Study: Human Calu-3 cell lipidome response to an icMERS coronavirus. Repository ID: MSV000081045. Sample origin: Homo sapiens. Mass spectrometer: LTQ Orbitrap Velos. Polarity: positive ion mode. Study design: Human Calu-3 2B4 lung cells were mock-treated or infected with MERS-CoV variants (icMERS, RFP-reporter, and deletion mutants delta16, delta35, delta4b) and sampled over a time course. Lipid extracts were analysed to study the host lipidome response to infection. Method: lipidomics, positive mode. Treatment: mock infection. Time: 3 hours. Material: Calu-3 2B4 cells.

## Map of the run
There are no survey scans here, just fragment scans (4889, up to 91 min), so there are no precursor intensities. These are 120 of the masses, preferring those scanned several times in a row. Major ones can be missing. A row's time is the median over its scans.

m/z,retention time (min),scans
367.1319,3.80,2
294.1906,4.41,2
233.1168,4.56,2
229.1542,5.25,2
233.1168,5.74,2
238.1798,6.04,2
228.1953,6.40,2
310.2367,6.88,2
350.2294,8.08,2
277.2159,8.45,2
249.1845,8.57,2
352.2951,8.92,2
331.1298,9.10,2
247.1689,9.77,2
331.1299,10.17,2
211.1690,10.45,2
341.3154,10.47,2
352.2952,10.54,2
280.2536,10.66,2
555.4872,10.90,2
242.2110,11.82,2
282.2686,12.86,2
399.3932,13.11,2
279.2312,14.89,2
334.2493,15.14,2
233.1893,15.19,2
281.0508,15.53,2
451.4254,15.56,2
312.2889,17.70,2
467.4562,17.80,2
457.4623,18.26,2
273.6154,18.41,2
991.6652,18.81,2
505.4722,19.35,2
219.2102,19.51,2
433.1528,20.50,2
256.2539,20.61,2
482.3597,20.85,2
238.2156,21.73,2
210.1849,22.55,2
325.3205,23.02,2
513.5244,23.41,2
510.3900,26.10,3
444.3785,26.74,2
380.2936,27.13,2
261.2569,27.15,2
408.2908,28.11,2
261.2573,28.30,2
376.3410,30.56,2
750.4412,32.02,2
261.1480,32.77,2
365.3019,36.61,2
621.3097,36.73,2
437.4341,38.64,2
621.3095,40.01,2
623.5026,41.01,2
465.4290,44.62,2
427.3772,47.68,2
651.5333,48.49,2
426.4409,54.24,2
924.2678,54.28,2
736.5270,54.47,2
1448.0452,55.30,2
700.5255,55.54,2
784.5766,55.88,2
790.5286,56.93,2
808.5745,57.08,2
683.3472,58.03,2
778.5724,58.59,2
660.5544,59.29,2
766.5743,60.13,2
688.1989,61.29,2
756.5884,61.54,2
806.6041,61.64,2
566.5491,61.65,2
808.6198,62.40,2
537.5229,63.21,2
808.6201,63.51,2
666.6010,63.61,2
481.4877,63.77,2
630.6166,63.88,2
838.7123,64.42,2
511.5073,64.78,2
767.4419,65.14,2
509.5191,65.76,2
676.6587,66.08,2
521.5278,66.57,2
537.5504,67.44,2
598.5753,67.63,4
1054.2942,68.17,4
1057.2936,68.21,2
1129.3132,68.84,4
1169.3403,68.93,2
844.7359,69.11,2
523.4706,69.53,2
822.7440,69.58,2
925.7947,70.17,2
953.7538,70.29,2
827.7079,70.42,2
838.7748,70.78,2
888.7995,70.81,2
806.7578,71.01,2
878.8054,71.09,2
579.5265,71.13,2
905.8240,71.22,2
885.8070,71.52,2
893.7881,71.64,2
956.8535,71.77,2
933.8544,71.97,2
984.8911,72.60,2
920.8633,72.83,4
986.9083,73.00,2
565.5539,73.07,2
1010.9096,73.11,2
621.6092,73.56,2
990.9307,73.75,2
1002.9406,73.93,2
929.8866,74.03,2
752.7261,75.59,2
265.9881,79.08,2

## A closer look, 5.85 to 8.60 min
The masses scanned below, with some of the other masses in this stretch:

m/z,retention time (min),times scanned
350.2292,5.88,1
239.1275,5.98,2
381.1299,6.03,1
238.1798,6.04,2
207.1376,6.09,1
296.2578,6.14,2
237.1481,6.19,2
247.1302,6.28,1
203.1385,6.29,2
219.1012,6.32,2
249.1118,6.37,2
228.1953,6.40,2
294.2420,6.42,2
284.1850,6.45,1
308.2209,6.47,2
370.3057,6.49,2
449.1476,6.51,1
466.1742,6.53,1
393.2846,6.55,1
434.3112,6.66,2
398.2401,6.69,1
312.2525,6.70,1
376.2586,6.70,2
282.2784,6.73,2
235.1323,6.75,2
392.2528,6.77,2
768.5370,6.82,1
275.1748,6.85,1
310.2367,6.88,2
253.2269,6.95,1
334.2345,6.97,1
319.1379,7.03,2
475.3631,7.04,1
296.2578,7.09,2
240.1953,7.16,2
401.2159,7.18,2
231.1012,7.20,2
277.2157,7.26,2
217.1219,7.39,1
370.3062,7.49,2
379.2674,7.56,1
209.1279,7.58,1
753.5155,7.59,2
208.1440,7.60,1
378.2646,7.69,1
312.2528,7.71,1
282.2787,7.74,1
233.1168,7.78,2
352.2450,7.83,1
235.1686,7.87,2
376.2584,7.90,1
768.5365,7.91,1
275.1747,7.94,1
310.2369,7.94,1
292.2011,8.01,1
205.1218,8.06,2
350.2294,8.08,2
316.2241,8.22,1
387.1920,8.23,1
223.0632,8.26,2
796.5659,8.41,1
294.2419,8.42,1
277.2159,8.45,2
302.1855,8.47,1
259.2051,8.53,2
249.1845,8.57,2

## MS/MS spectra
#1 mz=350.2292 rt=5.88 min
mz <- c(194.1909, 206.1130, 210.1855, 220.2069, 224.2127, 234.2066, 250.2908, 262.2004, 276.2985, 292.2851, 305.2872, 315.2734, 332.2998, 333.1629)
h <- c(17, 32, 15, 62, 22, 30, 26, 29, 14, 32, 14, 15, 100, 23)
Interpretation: Best ion formula, uncertain: C18H33NNaO4+. Some main peaks are unassigned, so the spectrum may be mixed.

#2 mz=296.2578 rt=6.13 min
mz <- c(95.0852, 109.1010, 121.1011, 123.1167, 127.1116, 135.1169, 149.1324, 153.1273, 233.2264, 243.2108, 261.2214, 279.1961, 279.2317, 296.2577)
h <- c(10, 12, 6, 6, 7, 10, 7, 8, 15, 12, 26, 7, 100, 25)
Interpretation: The ion is C18H34NO2+. Confidence 1.00.
Peak assignments: 296.2577 C18H34NO2+ (precursor); 279.2317 C18H31O2+ loss of NH3; 261.2214 C18H29O+ loss of H2O + NH3; 243.2108 C18H27+ loss of 2 H2O + NH3; 233.2264 C17H29+ loss of CH5NO2; 153.1273 C10H17O+ loss of C8H17NO; 149.1324 C11H17+ loss of C7H17NO2; 135.1169 C10H15+ loss of C8H19NO2; 127.1116 C8H15O+ loss of C10H19NO; 123.1167 C9H15+ loss of C9H19NO2; 121.1011 C9H13+ loss of C9H21NO2; 109.1010 C8H13+ loss of C10H21NO2; 95.0852 C7H11+

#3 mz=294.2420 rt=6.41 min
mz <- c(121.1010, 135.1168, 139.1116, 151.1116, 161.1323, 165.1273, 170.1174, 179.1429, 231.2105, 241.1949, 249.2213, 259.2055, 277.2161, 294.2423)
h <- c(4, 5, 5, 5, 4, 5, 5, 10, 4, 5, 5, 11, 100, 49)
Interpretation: The ion is C18H32NO2+. Confidence 1.00.
Peak assignments: 294.2423 C18H32NO2+ (precursor); 277.2161 C18H29O2+ loss of NH3; 259.2055 C18H27O+ loss of H2O + NH3; 249.2213 C17H29O+ loss of CH3NO; 241.1949 C18H25+ loss of 2 H2O + NH3; 231.2105 C17H27+ loss of CH5NO2; 179.1429 C12H19O+ loss of C6H13NO; 170.1174 C9H16NO2+ loss of C9H16; 165.1273 C11H17O+ loss of C7H15NO; 161.1323 C12H17+ loss of C6H15NO2; 151.1116 C10H15O+ loss of C8H17NO; 139.1116 C9H15O+ loss of C9H17NO; 135.1168 C10H15+ loss of C8H17NO2; 121.1010 C9H13+ loss of C9H19NO2

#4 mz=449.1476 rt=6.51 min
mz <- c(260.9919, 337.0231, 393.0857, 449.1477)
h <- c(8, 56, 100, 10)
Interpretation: Best ion formula, uncertain: C19H31O8P2+. This scan alone may not settle the call. Confidence 0.69.
Peak assignments: 449.1477 C19H31O8P2+ (precursor); 393.0857 C15H23O8P2+ loss of C4H8; 337.0231 C11H15O8P2+ loss of C8H16; 260.9919 C5H11O8P2+ loss of C14H20
Candidates for C19H30O8P2 [M+H]+, with the chance of each: CC(C)(C)c1ccc(OP2(=O)OCC3(COP(=O)(O)OC3)CO2)c(C(C)(C)C)c1 (0.32); something else (0.68)

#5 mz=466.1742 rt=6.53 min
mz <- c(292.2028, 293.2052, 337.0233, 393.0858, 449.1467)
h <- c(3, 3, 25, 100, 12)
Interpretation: Level 4: C24H30NO5P | [M+Na]+.
Peak assignments: 449.1467 C24H27NaO5P+ loss of NH3; 393.0858 C20H19NaO5P+ loss of C4H11N; 337.0233 C16H11NaO5P+ loss of C8H19N

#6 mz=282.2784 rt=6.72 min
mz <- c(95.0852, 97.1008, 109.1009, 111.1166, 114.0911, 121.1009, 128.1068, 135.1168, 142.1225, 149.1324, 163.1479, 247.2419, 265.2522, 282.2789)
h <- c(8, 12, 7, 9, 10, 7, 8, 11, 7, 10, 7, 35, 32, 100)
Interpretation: C18H35NO, seen as [M+H]+: FA 18:1 amide. Compound class: fatty acid amide.
Peak assignments: 282.2789 C18H36NO+ (precursor); 265.2522 C18H33O+ loss of NH3; 247.2419 C18H31+ loss of H2O + NH3; 149.1324 C11H17+; 142.1225 C8H16NO+ loss of C10H20; 135.1168 C10H15+; 128.1068 C7H14NO+ loss of C11H22; 121.1009 C9H13+; 114.0911 C6H12NO+ loss of C12H24; 111.1166 C8H15+ loss of C10H21NO; 109.1009 C8H13+ loss of C10H23NO; 97.1008 C7H13+ loss of C11H23NO; 95.0852 C7H11+ loss of C11H25NO

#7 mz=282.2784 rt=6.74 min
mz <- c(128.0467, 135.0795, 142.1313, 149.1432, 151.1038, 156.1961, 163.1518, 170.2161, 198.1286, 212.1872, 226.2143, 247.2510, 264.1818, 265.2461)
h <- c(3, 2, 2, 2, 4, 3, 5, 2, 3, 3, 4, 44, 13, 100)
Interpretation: Best ion formula, uncertain: C18H36NO+. This scan alone may not settle the call. Some main peaks are unassigned, so the spectrum may be mixed.

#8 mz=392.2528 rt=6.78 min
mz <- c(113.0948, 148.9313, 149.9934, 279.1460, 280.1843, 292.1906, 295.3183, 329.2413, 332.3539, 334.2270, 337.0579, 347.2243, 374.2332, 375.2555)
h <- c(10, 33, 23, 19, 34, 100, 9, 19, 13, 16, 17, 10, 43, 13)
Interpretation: Best ion formula, uncertain: C21H34N3O4+. This scan alone may not settle the call.

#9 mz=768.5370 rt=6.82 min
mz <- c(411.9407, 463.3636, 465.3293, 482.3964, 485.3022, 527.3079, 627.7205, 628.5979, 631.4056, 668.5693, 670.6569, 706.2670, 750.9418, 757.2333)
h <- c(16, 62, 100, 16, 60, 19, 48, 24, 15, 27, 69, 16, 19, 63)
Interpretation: Best ion formula, uncertain: C42H70N7O6+. This ion alone may not settle the call. Some main peaks are unassigned, so the spectrum may be mixed.

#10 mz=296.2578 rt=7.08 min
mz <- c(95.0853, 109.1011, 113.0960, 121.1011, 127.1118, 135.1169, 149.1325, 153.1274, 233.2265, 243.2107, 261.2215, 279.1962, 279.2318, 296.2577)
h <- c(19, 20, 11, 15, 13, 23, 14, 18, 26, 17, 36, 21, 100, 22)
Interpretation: The ion is C18H34NO2+. Confidence 1.00.
Peak assignments: 296.2577 C18H34NO2+ (precursor); 279.2318 C18H31O2+ loss of NH3; 261.2215 C18H29O+ loss of H2O + NH3; 243.2107 C18H27+ loss of 2 H2O + NH3; 233.2265 C17H29+ loss of CH5NO2; 153.1274 C10H17O+ loss of C8H17NO; 149.1325 C11H17+ loss of C7H17NO2; 135.1169 C10H15+ loss of C8H19NO2; 127.1118 C8H15O+ loss of C10H19NO; 121.1011 C9H13+ loss of C9H21NO2; 113.0960 C7H13O+ loss of C11H21NO; 109.1011 C8H13+ loss of C10H21NO2; 95.0853 C7H11+

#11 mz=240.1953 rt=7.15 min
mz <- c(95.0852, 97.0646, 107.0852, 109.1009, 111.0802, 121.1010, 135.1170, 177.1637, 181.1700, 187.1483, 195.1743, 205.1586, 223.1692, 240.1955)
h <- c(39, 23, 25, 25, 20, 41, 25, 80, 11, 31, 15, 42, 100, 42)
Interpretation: The ion is C14H26NO2+. Confidence 0.99.
Peak assignments: 240.1955 C14H26NO2+ (precursor); 223.1692 C14H23O2+ loss of NH3; 205.1586 C14H21O+ loss of H2O + NH3; 195.1743 C13H23O+ loss of CH3NO; 187.1483 C14H19+ loss of 2 H2O + NH3; 177.1637 C13H21+ loss of CH5NO2; 135.1170 C10H15+ loss of C4H11NO2; 121.1010 C9H13+ loss of C5H13NO2; 111.0802 C7H11O+ loss of C7H15NO; 109.1009 C8H13+ loss of C6H13NO2; 107.0852 C8H11+ loss of C6H15NO2; 97.0646 C6H9O+ loss of C8H17NO; 95.0852 C7H11+ loss of C7H15NO2

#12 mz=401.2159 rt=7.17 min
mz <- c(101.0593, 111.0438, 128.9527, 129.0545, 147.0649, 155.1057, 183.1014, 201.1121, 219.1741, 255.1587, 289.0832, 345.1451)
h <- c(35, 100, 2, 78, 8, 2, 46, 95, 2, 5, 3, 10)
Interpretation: The ion is C20H33O8+. Confidence 1.00. Likely class: Carboxylic acids and derivatives.
Peak assignments: 255.1587 C14H23O4+ loss of C6H10O4; 201.1121 C10H17O4+; 183.1014 C10H15O3+; 147.0649 C6H11O4+; 129.0545 C6H9O3+; 111.0438 C6H7O2+; 101.0593 C5H9O2+

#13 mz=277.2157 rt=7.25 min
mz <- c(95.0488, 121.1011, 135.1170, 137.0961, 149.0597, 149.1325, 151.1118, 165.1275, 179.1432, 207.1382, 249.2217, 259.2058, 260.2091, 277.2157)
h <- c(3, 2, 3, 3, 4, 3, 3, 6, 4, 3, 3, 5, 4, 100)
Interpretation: The ion is C18H29O2+. Confidence 1.00.
Peak assignments: 277.2157 C18H29O2+ (precursor); 259.2058 C18H27O+ loss of H2O; 249.2217 C17H29O+ loss of CO; 207.1382 C13H19O2+ loss of C5H10; 179.1432 C12H19O+ loss of C6H10O; 165.1275 C11H17O+ loss of C7H12O; 151.1118 C10H15O+ loss of C8H14O; 149.1325 C11H17+ loss of C7H12O2; 149.0597 C9H9O2+ loss of C9H20; 137.0961 C9H13O+ loss of C9H16O; 135.1170 C10H15+ loss of C8H14O2; 121.1011 C9H13+ loss of C9H16O2; 95.0488 C6H7O+ loss of C12H22O

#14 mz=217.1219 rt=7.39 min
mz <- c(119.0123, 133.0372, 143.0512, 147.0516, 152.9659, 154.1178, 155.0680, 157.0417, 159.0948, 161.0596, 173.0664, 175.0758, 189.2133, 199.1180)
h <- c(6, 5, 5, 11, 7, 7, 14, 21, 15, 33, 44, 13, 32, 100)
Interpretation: Best ion formula, uncertain: C14H17O2+. This scan alone may not settle the call. Some main peaks are unassigned, so the spectrum may be mixed.

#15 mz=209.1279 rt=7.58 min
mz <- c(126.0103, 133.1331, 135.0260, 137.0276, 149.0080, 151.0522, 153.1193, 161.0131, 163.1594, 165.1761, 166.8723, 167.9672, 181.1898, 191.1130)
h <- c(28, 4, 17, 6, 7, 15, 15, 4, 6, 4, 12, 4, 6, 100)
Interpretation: Best ion formula, uncertain: C11H17N2O2+. Some main peaks are unassigned, so the spectrum may be mixed.

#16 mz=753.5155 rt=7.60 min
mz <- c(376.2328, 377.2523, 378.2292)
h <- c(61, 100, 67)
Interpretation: Ranked ion formulas (unconfirmed): C41H74N2O8P+ 0.13.

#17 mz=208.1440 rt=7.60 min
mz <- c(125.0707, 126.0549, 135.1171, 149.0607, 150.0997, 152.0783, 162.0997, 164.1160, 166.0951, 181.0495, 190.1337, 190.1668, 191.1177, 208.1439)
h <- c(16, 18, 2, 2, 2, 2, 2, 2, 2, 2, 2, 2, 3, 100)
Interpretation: Best ion formula, uncertain: C11H18N3O+.

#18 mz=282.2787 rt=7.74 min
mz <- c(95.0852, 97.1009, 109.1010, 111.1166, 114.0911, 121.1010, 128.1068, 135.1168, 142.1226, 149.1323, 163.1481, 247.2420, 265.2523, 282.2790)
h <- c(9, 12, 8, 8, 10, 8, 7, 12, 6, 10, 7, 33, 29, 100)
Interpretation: Tentatively the lipid FA 18:1 amide (C18H35NO, [M+H]+). Confidence 0.61.
Peak assignments: 282.2790 C18H36NO+ (precursor); 265.2523 C18H33O+ loss of NH3; 247.2420 C18H31+ loss of H2O + NH3; 149.1323 C11H17+; 142.1226 C8H16NO+ loss of C10H20; 135.1168 C10H15+; 128.1068 C7H14NO+ loss of C11H22; 121.1010 C9H13+; 114.0911 C6H12NO+ loss of C12H24; 111.1166 C8H15+ loss of C10H21NO; 109.1010 C8H13+ loss of C10H23NO; 97.1009 C7H13+ loss of C11H23NO; 95.0852 C7H11+ loss of C11H25NO

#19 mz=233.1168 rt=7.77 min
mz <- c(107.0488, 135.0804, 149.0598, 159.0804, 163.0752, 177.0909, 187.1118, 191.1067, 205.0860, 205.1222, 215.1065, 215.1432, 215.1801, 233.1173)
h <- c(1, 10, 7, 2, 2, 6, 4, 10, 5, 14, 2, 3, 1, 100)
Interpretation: The ion is C14H17O3+. Confidence 0.99.
Peak assignments: 233.1173 C14H17O3+ (precursor); 215.1065 C14H15O2+ loss of H2O; 205.1222 C13H17O2+ loss of CO; 205.0860 C12H13O3+ loss of C2H4; 191.1067 C12H15O2+ loss of C2H2O; 187.1118 C13H15O+ loss of CH2O2; 177.0909 C11H13O2+ loss of C3H4O; 163.0752 C10H11O2+ loss of C4H6O; 159.0804 C11H11O+ loss of C3H6O2; 149.0598 C9H9O2+ loss of C5H8O; 135.0804 C9H11O+ loss of C5H6O2; 107.0488 C7H7O+ loss of C7H10O2

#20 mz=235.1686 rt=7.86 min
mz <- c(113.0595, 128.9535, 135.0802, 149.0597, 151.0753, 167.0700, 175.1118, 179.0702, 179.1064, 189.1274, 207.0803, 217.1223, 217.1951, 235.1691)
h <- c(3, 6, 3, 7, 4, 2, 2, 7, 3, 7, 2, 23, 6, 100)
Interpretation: Ion C15H23O2+, likely [M+H]+ of C15H22O2; structure open.

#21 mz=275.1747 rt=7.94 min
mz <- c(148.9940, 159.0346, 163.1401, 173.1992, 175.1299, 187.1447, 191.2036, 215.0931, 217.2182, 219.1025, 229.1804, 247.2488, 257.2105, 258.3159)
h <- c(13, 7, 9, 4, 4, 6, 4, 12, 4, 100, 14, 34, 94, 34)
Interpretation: Best ion formula, uncertain: C16H23N2O2+. This ion alone may not settle the call. Some main peaks are unassigned, so the spectrum may be mixed.

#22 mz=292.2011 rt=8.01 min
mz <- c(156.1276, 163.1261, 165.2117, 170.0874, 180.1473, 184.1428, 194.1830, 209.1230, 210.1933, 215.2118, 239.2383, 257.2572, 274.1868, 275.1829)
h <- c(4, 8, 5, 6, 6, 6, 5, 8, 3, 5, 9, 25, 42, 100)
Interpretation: The ion is C16H26N3O2+. This scan alone may not settle the call. Some main peaks are unassigned, so the spectrum may be mixed.

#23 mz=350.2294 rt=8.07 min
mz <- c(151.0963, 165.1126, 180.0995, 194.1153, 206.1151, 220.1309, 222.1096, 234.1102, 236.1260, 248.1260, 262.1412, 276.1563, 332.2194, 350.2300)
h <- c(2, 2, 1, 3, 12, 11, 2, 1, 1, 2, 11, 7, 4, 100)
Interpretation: Ion C18H33NNaO4+, likely [M+Na]+ of C18H33NO4; structure open. Confidence 0.96.
Peak assignments: 350.2300 C18H33NNaO4+ (precursor); 332.2194 C18H31NNaO3+ loss of H2O; 276.1563 C14H23NNaO3+ loss of C4H10O; 262.1412 C13H21NNaO3+ loss of C5H12O; 248.1260 C12H19NNaO3+ loss of C6H14O; 236.1260 C11H19NNaO3+ loss of C7H14O; 234.1102 C11H17NNaO3+ loss of C7H16O; 222.1096 C10H17NNaO3+ loss of C8H16O; 220.1309 C11H19NNaO2+ loss of C7H14O2; 206.1151 C10H17NNaO2+ loss of C8H16O2; 194.1153 C9H17NNaO2+ loss of C9H16O2; 180.0995 C8H15NNaO2+ loss of C10H18O2; 165.1126 C7H17O4+ loss of C11H16NNa; 151.0963 C6H15O4+ loss of C12H18NNa

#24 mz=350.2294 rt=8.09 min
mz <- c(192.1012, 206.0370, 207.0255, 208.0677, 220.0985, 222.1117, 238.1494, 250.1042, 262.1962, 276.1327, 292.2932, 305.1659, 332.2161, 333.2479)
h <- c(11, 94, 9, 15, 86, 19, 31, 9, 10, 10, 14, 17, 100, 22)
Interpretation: The ion is C18H33NNaO4+. This scan alone may not settle the call. Some main peaks are unassigned, so the spectrum may be mixed.

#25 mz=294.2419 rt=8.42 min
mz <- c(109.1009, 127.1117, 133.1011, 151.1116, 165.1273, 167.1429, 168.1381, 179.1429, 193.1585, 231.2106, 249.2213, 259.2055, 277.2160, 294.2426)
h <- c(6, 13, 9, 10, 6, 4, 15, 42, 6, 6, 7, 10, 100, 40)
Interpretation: The ion is C18H32NO2+. Confidence 1.00.
Peak assignments: 294.2426 C18H32NO2+ (precursor); 277.2160 C18H29O2+ loss of NH3; 259.2055 C18H27O+ loss of H2O + NH3; 249.2213 C17H29O+ loss of CH3NO; 231.2106 C17H27+ loss of CH5NO2; 193.1585 C13H21O+ loss of C5H11NO; 179.1429 C12H19O+ loss of C6H13NO; 168.1381 C10H18NO+ loss of C8H14O; 165.1273 C11H17O+ loss of C7H15NO; 151.1116 C10H15O+ loss of C8H17NO; 133.1011 C10H13+ loss of C8H19NO2; 127.1117 C8H15O+ loss of C10H17NO; 109.1009 C8H13+ loss of C10H19NO2

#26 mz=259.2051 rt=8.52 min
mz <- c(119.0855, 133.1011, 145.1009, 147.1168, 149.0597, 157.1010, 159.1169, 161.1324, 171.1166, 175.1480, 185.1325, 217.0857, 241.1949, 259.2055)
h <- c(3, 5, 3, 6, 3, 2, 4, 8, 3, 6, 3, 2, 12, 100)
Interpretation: The ion is C18H27O+. Confidence 1.00.
Peak assignments: 259.2055 C18H27O+ (precursor); 241.1949 C18H25+ loss of H2O; 185.1325 C14H17+ loss of C4H10O; 175.1480 C13H19+ loss of C5H8O; 171.1166 C13H15+ loss of C5H12O; 161.1324 C12H17+ loss of C6H10O; 159.1169 C12H15+ loss of C6H12O; 157.1010 C12H13+ loss of C6H14O; 147.1168 C11H15+ loss of C7H12O; 145.1009 C11H13+ loss of C7H14O; 133.1011 C10H13+ loss of C8H14O; 119.0855 C9H11+ loss of C9H16O

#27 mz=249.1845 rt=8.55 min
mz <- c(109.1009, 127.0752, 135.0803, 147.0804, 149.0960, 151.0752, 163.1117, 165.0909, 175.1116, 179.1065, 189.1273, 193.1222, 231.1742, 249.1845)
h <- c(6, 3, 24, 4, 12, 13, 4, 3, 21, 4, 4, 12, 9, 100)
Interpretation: The ion is C16H25O2+. Confidence 1.00.
Peak assignments: 249.1845 C16H25O2+ (precursor); 231.1742 C16H23O+ loss of H2O; 193.1222 C12H17O2+ loss of C4H8; 189.1273 C13H17O+ loss of C3H8O; 179.1065 C11H15O2+ loss of C5H10; 175.1116 C12H15O+ loss of C4H10O; 165.0909 C10H13O2+ loss of C6H12; 163.1117 C11H15O+ loss of C5H10O; 151.0752 C9H11O2+ loss of C7H14; 149.0960 C10H13O+ loss of C6H12O; 147.0804 C10H11O+ loss of C6H14O; 135.0803 C9H11O+ loss of C7H14O; 127.0752 C7H11O2+ loss of C9H14; 109.1009 C8H13+ loss of C8H12O2

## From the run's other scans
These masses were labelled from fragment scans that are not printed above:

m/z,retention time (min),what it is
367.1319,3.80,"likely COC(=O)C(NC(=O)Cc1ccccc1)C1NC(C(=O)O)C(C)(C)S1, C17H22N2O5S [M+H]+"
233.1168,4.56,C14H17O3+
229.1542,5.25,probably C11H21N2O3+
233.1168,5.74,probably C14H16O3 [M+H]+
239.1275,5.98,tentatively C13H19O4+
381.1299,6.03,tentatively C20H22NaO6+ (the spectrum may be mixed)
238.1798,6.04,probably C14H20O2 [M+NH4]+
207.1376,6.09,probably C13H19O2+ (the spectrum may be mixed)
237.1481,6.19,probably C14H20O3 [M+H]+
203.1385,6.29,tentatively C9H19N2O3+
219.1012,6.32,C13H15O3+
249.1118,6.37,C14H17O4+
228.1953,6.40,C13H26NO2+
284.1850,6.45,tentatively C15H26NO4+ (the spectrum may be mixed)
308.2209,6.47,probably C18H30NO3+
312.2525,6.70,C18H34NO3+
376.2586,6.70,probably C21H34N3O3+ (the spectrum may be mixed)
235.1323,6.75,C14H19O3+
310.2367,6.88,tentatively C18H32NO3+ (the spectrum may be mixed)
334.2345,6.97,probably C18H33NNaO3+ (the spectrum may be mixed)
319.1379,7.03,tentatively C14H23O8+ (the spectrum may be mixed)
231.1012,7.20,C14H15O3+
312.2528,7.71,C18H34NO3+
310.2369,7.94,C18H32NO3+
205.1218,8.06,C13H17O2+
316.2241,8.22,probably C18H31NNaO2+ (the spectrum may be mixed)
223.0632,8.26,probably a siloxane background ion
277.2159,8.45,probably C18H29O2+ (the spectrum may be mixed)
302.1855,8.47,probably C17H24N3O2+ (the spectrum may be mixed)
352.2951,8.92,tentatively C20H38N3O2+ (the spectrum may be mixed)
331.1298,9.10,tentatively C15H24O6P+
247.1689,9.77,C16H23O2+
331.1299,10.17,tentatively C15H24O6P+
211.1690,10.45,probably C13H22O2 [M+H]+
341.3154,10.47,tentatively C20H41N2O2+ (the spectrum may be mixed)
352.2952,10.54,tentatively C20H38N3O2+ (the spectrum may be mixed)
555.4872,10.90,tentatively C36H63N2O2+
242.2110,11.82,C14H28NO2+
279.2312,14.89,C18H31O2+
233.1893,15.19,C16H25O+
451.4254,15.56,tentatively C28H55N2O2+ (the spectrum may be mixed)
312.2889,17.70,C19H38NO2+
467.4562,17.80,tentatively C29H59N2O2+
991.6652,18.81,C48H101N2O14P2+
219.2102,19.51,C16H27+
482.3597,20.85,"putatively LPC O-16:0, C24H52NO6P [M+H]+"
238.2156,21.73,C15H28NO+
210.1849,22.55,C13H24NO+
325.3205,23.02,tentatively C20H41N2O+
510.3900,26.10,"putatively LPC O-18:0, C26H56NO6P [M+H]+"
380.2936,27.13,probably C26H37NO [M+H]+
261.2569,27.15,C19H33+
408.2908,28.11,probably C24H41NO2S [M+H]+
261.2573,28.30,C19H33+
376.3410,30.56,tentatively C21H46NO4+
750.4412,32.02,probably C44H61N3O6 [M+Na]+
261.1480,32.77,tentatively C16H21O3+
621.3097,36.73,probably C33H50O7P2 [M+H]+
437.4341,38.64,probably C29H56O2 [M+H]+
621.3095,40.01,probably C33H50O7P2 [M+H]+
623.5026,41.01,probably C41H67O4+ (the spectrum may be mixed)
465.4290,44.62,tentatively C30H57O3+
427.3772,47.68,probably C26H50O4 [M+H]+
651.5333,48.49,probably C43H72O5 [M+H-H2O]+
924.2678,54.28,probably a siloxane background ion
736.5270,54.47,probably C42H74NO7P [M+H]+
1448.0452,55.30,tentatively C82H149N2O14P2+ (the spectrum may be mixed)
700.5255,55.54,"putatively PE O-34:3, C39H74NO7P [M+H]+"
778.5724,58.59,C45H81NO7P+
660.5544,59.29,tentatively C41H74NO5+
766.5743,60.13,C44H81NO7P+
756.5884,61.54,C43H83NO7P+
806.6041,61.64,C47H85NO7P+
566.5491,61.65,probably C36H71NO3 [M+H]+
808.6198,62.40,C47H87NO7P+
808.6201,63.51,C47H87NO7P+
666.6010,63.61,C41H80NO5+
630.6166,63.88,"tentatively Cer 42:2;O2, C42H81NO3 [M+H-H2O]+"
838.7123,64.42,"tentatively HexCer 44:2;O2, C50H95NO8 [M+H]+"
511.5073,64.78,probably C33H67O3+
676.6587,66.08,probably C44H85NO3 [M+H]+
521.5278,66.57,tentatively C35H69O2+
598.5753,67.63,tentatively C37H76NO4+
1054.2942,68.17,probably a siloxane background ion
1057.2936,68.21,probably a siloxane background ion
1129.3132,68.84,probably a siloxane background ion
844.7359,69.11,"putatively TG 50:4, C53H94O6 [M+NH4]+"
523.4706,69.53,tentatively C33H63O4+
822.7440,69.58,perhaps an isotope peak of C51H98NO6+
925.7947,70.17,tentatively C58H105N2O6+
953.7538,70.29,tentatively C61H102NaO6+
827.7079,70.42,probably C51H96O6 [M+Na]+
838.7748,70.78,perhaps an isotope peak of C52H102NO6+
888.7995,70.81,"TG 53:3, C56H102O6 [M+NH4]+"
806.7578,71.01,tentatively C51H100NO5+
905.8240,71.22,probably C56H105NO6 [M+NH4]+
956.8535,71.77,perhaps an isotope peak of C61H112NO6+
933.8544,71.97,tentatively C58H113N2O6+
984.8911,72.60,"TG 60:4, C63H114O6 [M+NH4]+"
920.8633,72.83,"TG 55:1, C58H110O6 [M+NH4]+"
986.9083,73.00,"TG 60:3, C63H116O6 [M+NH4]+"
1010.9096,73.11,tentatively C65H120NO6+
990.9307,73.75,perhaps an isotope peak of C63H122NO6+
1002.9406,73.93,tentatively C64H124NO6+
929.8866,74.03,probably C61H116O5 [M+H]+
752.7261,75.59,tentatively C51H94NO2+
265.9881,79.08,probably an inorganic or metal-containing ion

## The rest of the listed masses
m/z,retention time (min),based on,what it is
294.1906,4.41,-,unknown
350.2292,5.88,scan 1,tentatively C18H33NNaO4+ (the spectrum may be mixed)
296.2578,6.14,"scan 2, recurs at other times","C18H34NO2+ (perhaps background, or a peak's tail)"
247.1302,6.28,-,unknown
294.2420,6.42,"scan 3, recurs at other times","C18H32NO2+ (perhaps background, or a peak's tail)"
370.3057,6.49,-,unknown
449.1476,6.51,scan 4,tentatively C19H31O8P2+
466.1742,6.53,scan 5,probably C24H30NO5P [M+Na]+
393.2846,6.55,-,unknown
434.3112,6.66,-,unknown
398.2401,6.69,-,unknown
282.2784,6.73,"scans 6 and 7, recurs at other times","putatively FA 18:1 amide, C18H35NO [M+H]+, usually a lab contaminant (perhaps background, or a peak's tail)"
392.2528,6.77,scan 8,tentatively C21H34N3O4+
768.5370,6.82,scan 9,tentatively C42H70N7O6+ (the spectrum may be mixed)
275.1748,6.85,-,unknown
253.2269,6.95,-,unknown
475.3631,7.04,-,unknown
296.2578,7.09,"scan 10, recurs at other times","C18H34NO2+ (perhaps background, or a peak's tail)"
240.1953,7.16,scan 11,C14H26NO2+
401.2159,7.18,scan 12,C20H33O8+
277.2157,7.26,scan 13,C18H29O2+
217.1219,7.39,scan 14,tentatively C14H17O2+ (the spectrum may be mixed)
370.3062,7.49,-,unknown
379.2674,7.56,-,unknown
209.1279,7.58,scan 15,tentatively C11H17N2O2+ (the spectrum may be mixed)
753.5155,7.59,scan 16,unknown
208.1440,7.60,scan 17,tentatively C11H18N3O+
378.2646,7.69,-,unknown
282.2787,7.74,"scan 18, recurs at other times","tentatively FA 18:1 amide, C18H35NO [M+H]+, usually a lab contaminant (perhaps background, or a peak's tail)"
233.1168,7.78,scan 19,C14H17O3+
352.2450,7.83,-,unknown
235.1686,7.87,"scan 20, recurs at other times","probably C15H22O2 [M+H]+ (perhaps background, or a peak's tail)"
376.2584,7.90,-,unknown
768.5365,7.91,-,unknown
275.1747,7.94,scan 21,tentatively C16H23N2O2+ (the spectrum may be mixed)
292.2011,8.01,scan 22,probably C16H26N3O2+ (the spectrum may be mixed)
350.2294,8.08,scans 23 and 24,probably C18H33NO4 [M+Na]+
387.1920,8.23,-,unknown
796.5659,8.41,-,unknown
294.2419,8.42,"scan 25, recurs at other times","C18H32NO2+ (perhaps background, or a peak's tail)"
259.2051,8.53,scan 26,C18H27O+
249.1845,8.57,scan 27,C16H25O2+
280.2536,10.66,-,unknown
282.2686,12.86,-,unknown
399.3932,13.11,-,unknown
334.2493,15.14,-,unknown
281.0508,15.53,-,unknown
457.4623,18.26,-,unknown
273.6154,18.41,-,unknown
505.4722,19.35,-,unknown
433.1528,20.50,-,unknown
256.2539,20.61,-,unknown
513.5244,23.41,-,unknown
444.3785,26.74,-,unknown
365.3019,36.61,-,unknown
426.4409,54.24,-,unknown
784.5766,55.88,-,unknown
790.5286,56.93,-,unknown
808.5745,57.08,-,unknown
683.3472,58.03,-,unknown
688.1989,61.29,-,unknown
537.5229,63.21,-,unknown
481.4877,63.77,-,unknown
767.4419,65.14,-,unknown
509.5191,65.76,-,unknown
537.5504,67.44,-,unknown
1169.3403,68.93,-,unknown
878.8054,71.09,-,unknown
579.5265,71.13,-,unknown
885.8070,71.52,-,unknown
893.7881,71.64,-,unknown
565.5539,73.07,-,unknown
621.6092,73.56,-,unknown